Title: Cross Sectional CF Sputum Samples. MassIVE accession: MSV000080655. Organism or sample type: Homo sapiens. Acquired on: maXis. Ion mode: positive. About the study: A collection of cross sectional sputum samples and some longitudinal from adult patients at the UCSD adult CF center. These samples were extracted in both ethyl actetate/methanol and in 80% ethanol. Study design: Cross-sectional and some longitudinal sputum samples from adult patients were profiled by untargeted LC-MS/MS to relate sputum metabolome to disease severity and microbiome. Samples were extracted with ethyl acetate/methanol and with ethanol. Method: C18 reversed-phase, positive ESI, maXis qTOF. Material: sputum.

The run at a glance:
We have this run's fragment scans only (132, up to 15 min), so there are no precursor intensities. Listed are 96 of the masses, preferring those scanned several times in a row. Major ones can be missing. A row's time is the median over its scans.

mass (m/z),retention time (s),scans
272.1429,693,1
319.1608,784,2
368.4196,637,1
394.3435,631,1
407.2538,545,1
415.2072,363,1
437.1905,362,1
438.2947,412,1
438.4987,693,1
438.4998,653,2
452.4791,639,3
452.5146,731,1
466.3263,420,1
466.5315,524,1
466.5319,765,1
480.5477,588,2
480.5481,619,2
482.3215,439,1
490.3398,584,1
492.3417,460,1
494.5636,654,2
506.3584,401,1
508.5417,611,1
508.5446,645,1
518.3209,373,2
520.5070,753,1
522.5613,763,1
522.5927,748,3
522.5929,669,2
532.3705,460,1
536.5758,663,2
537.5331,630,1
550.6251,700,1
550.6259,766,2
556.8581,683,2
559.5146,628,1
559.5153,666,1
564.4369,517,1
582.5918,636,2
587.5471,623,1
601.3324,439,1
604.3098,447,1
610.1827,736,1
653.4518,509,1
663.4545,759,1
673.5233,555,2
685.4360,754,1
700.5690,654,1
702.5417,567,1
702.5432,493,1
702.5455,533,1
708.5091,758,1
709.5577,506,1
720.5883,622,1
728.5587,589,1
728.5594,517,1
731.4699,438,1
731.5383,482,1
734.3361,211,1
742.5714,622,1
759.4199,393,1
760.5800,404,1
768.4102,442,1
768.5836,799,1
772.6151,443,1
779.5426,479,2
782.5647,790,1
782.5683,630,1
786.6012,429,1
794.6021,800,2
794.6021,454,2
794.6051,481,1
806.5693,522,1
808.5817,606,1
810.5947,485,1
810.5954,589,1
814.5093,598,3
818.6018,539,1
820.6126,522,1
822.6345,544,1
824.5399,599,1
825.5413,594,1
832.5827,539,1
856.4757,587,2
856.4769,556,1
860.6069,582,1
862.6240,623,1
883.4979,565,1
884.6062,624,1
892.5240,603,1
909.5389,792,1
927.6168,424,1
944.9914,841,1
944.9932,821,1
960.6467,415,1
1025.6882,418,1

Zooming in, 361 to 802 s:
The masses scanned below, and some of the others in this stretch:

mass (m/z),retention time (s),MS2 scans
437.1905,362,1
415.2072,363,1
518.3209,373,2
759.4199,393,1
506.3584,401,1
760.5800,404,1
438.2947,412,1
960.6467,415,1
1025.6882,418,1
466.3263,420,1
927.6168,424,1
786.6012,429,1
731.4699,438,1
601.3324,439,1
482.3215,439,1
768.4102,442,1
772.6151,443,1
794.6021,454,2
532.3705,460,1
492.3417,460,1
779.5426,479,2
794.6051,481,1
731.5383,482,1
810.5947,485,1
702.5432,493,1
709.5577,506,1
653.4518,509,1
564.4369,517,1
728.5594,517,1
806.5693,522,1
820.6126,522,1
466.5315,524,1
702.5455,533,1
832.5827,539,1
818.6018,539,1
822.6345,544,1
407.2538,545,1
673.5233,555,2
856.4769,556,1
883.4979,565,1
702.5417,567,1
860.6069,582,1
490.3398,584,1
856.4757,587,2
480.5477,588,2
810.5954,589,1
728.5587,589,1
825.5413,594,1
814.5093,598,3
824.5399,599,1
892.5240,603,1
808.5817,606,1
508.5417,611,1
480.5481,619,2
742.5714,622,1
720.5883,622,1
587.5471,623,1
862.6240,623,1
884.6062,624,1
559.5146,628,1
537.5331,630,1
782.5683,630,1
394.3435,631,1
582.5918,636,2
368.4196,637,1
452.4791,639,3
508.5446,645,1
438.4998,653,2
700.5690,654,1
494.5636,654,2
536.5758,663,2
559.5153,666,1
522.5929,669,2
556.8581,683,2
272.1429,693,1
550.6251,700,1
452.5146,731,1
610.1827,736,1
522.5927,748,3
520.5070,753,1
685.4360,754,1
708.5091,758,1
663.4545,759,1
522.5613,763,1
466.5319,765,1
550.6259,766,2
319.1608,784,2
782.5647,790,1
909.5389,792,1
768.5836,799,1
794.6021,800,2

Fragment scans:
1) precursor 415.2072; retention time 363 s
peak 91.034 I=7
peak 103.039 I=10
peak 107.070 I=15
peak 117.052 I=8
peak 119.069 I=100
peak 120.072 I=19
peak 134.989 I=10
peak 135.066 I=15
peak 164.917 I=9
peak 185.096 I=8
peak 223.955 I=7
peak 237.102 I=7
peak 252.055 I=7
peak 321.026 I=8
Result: No annotation.

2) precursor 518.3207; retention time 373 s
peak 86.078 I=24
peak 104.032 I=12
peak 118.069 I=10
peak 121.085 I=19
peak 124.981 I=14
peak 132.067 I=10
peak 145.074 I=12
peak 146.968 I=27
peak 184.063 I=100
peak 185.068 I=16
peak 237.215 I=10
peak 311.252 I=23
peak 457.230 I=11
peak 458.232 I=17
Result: Tentative composition C26H49NO7P+. This scan alone may not settle the call. Some main peaks are unassigned, so the spectrum may be mixed.

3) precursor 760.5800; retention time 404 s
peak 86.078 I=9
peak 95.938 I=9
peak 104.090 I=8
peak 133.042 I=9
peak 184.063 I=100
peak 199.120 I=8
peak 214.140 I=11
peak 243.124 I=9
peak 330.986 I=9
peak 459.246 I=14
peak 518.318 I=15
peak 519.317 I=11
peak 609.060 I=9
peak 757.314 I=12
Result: Tentative composition C42H83NO8P+. This scan alone may not settle the call. Some main peaks are unassigned, so the spectrum may be mixed.

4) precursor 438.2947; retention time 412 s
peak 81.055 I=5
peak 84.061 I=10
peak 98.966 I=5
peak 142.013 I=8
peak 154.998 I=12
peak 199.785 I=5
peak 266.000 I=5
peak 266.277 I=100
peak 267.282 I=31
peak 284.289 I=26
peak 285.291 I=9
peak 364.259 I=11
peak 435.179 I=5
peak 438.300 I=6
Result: Tentative composition C21H45NO6P+. This scan alone may not settle the call.

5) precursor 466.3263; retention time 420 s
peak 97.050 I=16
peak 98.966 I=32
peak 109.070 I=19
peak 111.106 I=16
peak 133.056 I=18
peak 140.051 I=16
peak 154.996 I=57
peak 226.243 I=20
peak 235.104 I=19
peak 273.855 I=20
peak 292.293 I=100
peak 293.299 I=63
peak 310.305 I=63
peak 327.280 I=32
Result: Tentative composition C23H49NO6P+. This scan alone may not settle the call.

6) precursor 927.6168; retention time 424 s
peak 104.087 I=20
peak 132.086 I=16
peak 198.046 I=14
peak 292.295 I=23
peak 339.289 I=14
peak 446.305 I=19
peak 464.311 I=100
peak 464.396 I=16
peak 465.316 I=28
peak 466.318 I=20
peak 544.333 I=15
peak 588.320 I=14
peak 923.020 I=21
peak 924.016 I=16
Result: Tentative composition C46H93N2O12P2+. This ion alone may not settle the call.
Assigned peaks: 464.396 C25H54NO6+ | 339.289 C21H39O3+

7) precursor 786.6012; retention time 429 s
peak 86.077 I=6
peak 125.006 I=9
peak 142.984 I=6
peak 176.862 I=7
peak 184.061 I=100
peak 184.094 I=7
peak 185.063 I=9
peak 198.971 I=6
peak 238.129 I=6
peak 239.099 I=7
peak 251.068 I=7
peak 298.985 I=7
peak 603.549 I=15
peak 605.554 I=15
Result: The ion is C44H85NO8P+. Class: Glycerophospholipids. This scan alone may not settle the call.
Assigned peaks: 251.068 C9H16O6P+

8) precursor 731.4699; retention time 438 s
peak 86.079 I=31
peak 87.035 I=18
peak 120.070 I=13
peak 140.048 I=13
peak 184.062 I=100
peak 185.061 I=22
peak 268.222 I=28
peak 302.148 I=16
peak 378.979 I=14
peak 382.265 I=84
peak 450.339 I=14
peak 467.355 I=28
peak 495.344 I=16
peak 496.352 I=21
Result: Likely formula C38H62N6O8 ([M+H]+, ion C38H63N6O8+). This scan alone may not settle the call.
Possible structures for C38H62N6O8 [M+H]+ (probability): CCCCCCCCCCCCCC(=O)NCC(=O)NC(CC(N)=O)C(=O)NC(C(=O)NC(Cc1ccccc1)C(=O)NC(C)C(=O)O)C(C)CC (in silico): 0.11 | none of these: 0.89
Assigned peaks: 382.265 C15H36N5O6+ | 185.061 C12H9O2+ | 140.048 C10H6N+

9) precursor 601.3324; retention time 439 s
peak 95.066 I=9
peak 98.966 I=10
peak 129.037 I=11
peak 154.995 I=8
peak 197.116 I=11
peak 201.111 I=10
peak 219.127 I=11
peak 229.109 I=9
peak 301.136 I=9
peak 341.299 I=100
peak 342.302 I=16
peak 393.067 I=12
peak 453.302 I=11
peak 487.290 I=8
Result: Tentative composition C27H54O12P+. This scan alone may not settle the call.

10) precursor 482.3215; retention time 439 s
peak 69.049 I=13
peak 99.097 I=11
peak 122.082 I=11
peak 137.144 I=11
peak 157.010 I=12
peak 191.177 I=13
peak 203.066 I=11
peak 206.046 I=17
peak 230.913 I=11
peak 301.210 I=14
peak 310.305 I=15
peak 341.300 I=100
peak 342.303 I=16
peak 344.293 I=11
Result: Tentative composition C23H49NO7P+. This ion alone may not settle the call.

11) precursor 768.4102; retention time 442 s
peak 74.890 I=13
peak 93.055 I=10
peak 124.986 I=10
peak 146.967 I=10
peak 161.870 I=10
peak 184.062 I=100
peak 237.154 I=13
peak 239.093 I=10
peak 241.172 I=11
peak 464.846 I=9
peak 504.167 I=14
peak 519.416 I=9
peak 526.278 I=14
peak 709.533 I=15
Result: Unassigned.

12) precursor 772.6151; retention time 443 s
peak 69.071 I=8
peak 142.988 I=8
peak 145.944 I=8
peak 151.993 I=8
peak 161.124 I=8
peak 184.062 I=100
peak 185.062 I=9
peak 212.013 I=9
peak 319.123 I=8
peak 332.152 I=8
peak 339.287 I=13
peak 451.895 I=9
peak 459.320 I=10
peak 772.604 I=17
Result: Probably PC O-36:2, C44H86NO7P, as [M+H]+. This scan alone may not settle the call.
Assigned peaks: 459.320 C25H48O5P+ | 142.988 C5H4O3P+ | 69.071 C5H9+

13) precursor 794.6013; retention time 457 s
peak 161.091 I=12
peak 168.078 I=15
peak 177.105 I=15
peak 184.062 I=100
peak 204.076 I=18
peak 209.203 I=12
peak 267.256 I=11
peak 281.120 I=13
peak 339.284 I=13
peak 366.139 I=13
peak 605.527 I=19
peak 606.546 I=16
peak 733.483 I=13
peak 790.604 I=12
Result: Tentative composition C46H85NO7P+. This scan alone may not settle the call. Some main peaks are unassigned, so the spectrum may be mixed.

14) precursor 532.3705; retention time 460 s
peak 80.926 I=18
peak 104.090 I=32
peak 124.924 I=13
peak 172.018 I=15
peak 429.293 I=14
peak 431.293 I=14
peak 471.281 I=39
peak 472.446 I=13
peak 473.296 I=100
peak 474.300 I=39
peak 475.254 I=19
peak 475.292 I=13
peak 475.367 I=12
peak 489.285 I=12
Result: Tentative composition C26H56NNaO6P+. This scan alone may not settle the call.

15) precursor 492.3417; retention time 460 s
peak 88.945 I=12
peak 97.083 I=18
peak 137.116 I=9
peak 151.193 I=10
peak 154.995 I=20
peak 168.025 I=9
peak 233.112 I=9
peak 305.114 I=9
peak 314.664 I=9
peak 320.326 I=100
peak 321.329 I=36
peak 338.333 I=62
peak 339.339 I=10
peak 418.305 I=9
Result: Tentative composition C25H51NO6P+. This scan alone may not settle the call.

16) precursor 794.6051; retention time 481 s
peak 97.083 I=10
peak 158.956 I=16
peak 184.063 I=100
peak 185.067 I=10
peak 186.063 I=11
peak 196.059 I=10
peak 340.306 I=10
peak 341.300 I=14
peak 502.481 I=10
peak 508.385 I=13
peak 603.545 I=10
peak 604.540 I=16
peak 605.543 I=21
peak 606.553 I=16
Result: Tentative composition C46H85NO7P+. This scan alone may not settle the call.

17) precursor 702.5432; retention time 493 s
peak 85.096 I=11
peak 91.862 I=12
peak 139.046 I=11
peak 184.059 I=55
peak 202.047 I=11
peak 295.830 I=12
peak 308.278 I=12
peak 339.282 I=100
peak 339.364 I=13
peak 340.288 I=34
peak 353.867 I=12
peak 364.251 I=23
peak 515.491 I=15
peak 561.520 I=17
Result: Tentative composition C39H77NO7P+. Class: Glycerophospholipids.
Assigned peaks: 561.520 C37H69O3+ loss of C2H8NO4P | 339.364 C23H47O+ | 202.047 C4H13NO6P+

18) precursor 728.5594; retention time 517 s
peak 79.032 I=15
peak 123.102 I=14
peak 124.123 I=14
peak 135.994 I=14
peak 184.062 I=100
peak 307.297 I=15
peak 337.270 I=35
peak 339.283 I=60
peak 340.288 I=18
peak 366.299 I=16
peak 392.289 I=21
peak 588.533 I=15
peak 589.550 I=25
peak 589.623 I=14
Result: Tentative composition C41H79NO7P+.

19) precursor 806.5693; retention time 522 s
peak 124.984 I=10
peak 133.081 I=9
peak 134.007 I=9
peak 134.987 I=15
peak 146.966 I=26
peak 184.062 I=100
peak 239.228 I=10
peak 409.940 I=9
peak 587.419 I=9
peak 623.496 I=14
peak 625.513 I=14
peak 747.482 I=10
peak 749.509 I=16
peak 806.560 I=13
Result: Tentative composition C46H81NO8P+. This scan alone may not settle the call. Some main peaks are unassigned, so the spectrum may be mixed.

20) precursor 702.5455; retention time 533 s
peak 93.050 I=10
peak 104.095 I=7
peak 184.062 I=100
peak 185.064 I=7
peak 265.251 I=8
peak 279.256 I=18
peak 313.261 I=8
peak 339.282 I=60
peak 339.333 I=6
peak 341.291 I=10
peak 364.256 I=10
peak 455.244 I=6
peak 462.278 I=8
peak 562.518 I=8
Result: Tentative composition C39H77NO7P+. This scan alone may not settle the call.

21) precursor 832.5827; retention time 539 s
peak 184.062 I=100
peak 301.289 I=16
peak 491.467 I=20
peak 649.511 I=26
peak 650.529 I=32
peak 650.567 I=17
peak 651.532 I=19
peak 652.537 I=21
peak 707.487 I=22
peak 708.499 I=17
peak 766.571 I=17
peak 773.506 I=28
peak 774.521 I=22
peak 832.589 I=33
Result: Tentative composition C48H83NO8P+. This scan alone may not settle the call.
Assigned peaks: 832.589 precursor | 774.521 C45H75O8P+• | 773.506 C45H74O8P+ loss of C3H9N | 766.571 C44H81NO7P+ loss of C4H2O | 708.499 C40H71NO7P+ loss of C8H12O | 707.487 C40H70NO7P+• | 301.289 C22H37+

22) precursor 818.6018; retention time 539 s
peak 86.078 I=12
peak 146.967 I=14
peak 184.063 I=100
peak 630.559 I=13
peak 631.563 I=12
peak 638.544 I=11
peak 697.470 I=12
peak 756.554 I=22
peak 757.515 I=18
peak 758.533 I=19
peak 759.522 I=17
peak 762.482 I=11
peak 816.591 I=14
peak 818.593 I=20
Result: Tentative composition C48H85NO7P+. This scan alone may not settle the call.

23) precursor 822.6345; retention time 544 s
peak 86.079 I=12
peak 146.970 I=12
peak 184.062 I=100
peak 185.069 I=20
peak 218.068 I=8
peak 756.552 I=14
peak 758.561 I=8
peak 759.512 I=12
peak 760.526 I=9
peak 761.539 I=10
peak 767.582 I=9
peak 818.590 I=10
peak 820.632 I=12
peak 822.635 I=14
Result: Tentative composition C48H89NO7P+. This scan alone may not settle the call. Some main peaks are unassigned, so the spectrum may be mixed.

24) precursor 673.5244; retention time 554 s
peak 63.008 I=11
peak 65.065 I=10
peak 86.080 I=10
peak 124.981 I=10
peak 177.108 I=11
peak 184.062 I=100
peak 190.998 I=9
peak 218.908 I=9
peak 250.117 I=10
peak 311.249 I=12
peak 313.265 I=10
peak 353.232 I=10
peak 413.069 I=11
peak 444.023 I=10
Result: Tentative composition C37H74N2O6P+. This scan alone may not settle the call.

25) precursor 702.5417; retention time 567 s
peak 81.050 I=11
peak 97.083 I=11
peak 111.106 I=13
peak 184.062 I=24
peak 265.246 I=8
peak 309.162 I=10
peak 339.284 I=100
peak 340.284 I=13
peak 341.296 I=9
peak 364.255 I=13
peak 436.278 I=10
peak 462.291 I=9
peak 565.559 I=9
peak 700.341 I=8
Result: Tentative composition C39H77NO7P+. This scan alone may not settle the call.

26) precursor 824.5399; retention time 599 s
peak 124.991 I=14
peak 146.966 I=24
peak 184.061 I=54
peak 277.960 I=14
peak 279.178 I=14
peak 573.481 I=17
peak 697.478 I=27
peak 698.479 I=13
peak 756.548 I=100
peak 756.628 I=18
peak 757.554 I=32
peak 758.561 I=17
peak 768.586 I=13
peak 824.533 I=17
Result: Tentative composition C45H79NO10P+. This scan alone may not settle the call.

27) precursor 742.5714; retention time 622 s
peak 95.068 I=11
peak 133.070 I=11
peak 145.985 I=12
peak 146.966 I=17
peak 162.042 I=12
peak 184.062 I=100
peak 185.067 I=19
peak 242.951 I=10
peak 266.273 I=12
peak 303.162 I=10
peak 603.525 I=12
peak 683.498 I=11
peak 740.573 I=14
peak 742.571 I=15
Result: Likely formula C42H80NO7P ([M+H]+, ion C42H81NO7P+). This scan alone may not settle the call.
Assigned peaks: 742.571 precursor | 683.498 C39H72O7P+ loss of C3H9N

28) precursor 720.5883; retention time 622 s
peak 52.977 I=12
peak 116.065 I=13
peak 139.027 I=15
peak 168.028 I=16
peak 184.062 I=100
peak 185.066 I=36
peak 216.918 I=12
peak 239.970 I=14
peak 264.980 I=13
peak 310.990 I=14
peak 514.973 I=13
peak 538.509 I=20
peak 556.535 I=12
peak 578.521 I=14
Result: Tentative composition C40H83NO7P+.

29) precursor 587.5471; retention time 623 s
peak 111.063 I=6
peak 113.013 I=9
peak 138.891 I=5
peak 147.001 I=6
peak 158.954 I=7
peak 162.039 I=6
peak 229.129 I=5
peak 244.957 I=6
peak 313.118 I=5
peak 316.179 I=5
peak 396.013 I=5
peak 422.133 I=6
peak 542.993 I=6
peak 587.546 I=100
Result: Tentative composition C36H72N2NaO2+. This ion alone may not settle the call.

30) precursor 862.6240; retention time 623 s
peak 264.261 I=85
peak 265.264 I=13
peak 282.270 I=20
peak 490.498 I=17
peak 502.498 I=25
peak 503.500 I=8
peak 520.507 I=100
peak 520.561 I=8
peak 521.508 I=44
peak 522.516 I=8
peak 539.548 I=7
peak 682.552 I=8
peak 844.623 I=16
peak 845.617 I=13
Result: Probably Hex2Cer 34:1;O2, C46H87NO13, as [M+H]+.

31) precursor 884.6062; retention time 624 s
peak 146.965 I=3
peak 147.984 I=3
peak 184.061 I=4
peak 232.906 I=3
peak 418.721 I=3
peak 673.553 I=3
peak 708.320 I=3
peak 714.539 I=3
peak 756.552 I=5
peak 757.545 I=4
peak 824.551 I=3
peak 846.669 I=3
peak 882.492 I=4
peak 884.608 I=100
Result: Elutes with scan 30, and together they fit one molecule, C46H87NO13, as [M+H]+ there and [M+Na]+ here. So this ion is probably C46H87NNaO13+.

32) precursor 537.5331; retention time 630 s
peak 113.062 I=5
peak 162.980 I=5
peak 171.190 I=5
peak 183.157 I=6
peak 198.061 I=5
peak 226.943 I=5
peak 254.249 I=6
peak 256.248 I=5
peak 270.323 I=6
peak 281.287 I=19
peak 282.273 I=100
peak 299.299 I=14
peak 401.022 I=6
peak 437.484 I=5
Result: Tentative composition C34H69N2O2+. This scan alone may not settle the call. Some main peaks are unassigned, so the spectrum may be mixed.

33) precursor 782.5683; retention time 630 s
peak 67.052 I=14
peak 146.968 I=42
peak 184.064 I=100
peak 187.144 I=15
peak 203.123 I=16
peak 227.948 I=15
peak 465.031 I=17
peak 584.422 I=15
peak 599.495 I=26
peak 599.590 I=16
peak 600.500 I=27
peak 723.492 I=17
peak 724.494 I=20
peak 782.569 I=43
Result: Probably PC 36:4, C44H80NO8P, as [M+H]+. This scan alone may not settle the call.
Assigned peaks: 782.569 precursor | 724.494 C40H71NO8P+ loss of C4H10 | 723.492 C41H72O8P+ loss of C3H9N | 600.500 C38H66NO4+ loss of C6H15O4P | 584.422 C33H61O6P+•

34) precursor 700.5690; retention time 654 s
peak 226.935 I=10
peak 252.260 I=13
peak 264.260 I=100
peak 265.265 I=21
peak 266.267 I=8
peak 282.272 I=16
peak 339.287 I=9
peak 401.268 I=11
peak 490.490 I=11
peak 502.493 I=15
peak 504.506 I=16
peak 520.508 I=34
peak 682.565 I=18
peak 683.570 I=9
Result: The ion is C40H78NO8+. Some main peaks are unassigned, so the spectrum may be mixed.

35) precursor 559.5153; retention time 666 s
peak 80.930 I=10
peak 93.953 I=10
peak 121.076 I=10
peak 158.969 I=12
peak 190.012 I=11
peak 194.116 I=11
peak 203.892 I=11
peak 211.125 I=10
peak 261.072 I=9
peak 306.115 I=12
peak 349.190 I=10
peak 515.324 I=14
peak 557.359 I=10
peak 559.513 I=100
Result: Tentative composition C34H68N2NaO2+. This ion alone may not settle the call.

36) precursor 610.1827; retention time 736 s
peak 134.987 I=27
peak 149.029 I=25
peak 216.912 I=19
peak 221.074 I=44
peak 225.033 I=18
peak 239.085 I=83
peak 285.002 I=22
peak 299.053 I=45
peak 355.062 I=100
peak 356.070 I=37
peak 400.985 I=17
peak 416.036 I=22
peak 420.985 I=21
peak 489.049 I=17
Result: Reads as siloxane background ion. This scan alone may not settle the call.

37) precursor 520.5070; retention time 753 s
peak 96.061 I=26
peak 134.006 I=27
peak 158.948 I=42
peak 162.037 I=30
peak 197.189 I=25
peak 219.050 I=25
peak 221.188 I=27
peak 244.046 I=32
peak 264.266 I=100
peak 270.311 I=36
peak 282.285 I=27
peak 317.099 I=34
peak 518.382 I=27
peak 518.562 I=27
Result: Tentative composition C34H66NO2+. Some main peaks are unassigned, so the spectrum may be mixed.

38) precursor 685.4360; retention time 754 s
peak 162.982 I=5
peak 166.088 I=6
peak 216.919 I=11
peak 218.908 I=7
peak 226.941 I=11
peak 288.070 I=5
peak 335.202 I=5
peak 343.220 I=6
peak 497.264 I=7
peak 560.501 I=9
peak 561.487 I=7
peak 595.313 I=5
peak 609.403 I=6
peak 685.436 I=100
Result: The ion is C42H63NaO4P+. This ion alone may not settle the call.

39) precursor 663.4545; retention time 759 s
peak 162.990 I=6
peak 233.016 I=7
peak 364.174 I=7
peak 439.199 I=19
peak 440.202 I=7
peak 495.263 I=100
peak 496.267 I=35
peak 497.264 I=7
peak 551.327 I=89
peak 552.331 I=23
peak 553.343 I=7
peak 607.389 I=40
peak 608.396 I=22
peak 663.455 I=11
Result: Likely Tris(2,4-di-tert-butylphenyl)phosphate, CC(C)(C)c1ccc(OP(=O)(Oc2ccc(C(C)(C)C)cc2C(C)(C)C)Oc2ccc(C(C)(C)C)cc2C(C)(C)C)c(C(C)(C)C)c1 (C42H63O4P, [M+H]+). Class: Organic phosphoric acids and derivatives.
Possible structures for C42H63O4P [M+H]+ (probability): Tris(2,4-di-tert-butylphenyl)phosphate, CC(C)(C)c1ccc(OP(=O)(Oc2ccc(C(C)(C)C)cc2C(C)(C)C)Oc2ccc(C(C)(C)C)cc2C(C)(C)C)c(C(C)(C)C)c1: 0.81 | none of these: 0.19
Assigned peaks: 663.455 precursor | 608.396 C38H57O4P+• | 607.389 C38H56O4P+ loss of C4H8 | 553.343 C34H50O4P+ loss of C8H14 | 551.327 C34H48O4P+ loss of C8H16 | 495.263 C30H40O4P+ loss of C12H24

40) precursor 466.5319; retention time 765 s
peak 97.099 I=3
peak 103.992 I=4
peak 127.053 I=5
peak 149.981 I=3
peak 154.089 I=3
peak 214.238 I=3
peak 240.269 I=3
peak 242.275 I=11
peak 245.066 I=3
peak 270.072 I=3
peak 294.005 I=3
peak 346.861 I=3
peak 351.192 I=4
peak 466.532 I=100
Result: Tentative composition C32H68N+. This scan alone may not settle the call.

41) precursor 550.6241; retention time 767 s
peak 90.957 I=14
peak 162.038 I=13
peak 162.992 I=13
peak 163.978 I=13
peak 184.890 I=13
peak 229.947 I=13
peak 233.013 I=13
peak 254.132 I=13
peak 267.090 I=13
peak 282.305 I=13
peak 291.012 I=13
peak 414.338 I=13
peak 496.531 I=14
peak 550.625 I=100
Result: Tentative composition C38H80N+. This scan alone may not settle the call. Some main peaks are unassigned, so the spectrum may be mixed.

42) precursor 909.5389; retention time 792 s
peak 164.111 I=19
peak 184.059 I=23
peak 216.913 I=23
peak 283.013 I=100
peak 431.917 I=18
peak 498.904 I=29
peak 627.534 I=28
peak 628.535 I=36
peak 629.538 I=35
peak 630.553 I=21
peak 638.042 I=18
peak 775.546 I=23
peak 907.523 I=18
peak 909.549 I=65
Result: Tentative composition C47H83NaO13P+. This scan alone may not settle the call.

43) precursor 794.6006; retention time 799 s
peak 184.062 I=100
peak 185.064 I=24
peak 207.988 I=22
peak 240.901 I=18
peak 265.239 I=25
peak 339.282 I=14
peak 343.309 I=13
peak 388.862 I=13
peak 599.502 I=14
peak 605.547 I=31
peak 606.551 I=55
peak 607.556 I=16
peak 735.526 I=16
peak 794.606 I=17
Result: Tentative composition C46H85NO7P+. This scan alone may not settle the call.

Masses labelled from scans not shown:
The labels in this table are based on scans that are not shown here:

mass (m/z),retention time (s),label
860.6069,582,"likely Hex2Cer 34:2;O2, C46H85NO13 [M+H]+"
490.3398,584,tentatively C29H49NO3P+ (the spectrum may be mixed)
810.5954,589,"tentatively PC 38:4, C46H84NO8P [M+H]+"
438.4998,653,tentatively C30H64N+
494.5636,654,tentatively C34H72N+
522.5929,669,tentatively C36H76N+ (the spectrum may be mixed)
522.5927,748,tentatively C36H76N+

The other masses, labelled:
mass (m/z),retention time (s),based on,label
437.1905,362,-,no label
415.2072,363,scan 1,no label
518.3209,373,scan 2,tentatively C26H49NO7P+ (the spectrum may be mixed)
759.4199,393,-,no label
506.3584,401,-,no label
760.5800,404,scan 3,tentatively C42H83NO8P+ (the spectrum may be mixed)
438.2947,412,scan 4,tentatively C21H45NO6P+
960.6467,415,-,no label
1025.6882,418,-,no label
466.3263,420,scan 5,tentatively C23H49NO6P+
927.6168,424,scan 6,tentatively C46H93N2O12P2+
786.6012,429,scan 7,probably C44H85NO8P+
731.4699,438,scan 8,probably C38H62N6O8 [M+H]+
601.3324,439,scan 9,tentatively C27H54O12P+
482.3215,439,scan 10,tentatively C23H49NO7P+
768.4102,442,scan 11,no label
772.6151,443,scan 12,"likely PC O-36:2, C44H86NO7P [M+H]+"
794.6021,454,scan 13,tentatively C46H85NO7P+ (the spectrum may be mixed)
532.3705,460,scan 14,tentatively C26H56NNaO6P+
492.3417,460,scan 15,tentatively C25H51NO6P+
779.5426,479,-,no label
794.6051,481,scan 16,tentatively C46H85NO7P+
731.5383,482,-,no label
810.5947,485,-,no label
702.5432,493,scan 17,tentatively C39H77NO7P+
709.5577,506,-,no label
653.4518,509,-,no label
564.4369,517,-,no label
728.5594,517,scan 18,tentatively C41H79NO7P+
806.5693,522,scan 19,tentatively C46H81NO8P+ (the spectrum may be mixed)
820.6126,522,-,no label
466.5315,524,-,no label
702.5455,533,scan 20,tentatively C39H77NO7P+
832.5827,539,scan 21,tentatively C48H83NO8P+
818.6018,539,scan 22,tentatively C48H85NO7P+
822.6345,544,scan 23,tentatively C48H89NO7P+ (the spectrum may be mixed)
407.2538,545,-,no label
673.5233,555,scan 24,tentatively C37H74N2O6P+
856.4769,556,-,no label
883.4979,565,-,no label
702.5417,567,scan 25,tentatively C39H77NO7P+
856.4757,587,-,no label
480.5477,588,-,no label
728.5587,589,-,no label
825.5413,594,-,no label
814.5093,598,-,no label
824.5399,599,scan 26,tentatively C45H79NO10P+
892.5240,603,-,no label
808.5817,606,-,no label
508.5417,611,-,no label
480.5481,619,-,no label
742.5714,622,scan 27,probably C42H80NO7P [M+H]+
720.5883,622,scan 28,tentatively C40H83NO7P+
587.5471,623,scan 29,tentatively C36H72N2NaO2+
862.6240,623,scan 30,"likely Hex2Cer 34:1;O2, C46H87NO13 [M+H]+"
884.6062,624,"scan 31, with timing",probably [M+Na]+ of the molecule that gives 862.6240 (likely Hex2Cer 34:1;O2)
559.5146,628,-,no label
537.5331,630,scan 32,tentatively C34H69N2O2+ (the spectrum may be mixed)
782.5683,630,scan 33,"likely PC 36:4, C44H80NO8P [M+H]+"
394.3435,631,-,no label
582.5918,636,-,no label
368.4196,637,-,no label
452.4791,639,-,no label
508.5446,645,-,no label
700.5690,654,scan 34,probably C40H78NO8+ (the spectrum may be mixed)
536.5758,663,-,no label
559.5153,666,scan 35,tentatively C34H68N2NaO2+
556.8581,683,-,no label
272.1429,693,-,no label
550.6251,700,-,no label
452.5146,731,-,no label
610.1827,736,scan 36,probably a siloxane background ion
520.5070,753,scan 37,tentatively C34H66NO2+ (the spectrum may be mixed)
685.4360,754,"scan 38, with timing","probably [M+Na]+ of the molecule that gives 663.4545 (likely Tris(2,4-di-tert-butylphenyl)phosphate), usually a lab contaminant"
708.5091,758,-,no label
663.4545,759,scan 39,"likely Tris(2,4-di-tert-butylphenyl)phosphate, C42H63O4P [M+H]+, usually a lab contaminant"
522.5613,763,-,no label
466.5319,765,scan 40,tentatively C32H68N+
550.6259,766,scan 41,tentatively C38H80N+ (the spectrum may be mixed)
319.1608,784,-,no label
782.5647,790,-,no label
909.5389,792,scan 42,tentatively C47H83NaO13P+
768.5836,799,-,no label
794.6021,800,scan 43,tentatively C46H85NO7P+

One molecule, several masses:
- At 623 s, 2 masses probably come from one molecule, likely Hex2Cer 34:1;O2 (C46H87NO13): 862.6240 [M+H]+ and 884.6062 [M+Na]+.
- At 759 s, 2 masses probably come from one molecule, likely Tris(2,4-di-tert-butylphenyl)phosphate (C42H63O4P), usually a lab contaminant: 663.4545 [M+H]+ and 685.4360 [M+Na]+.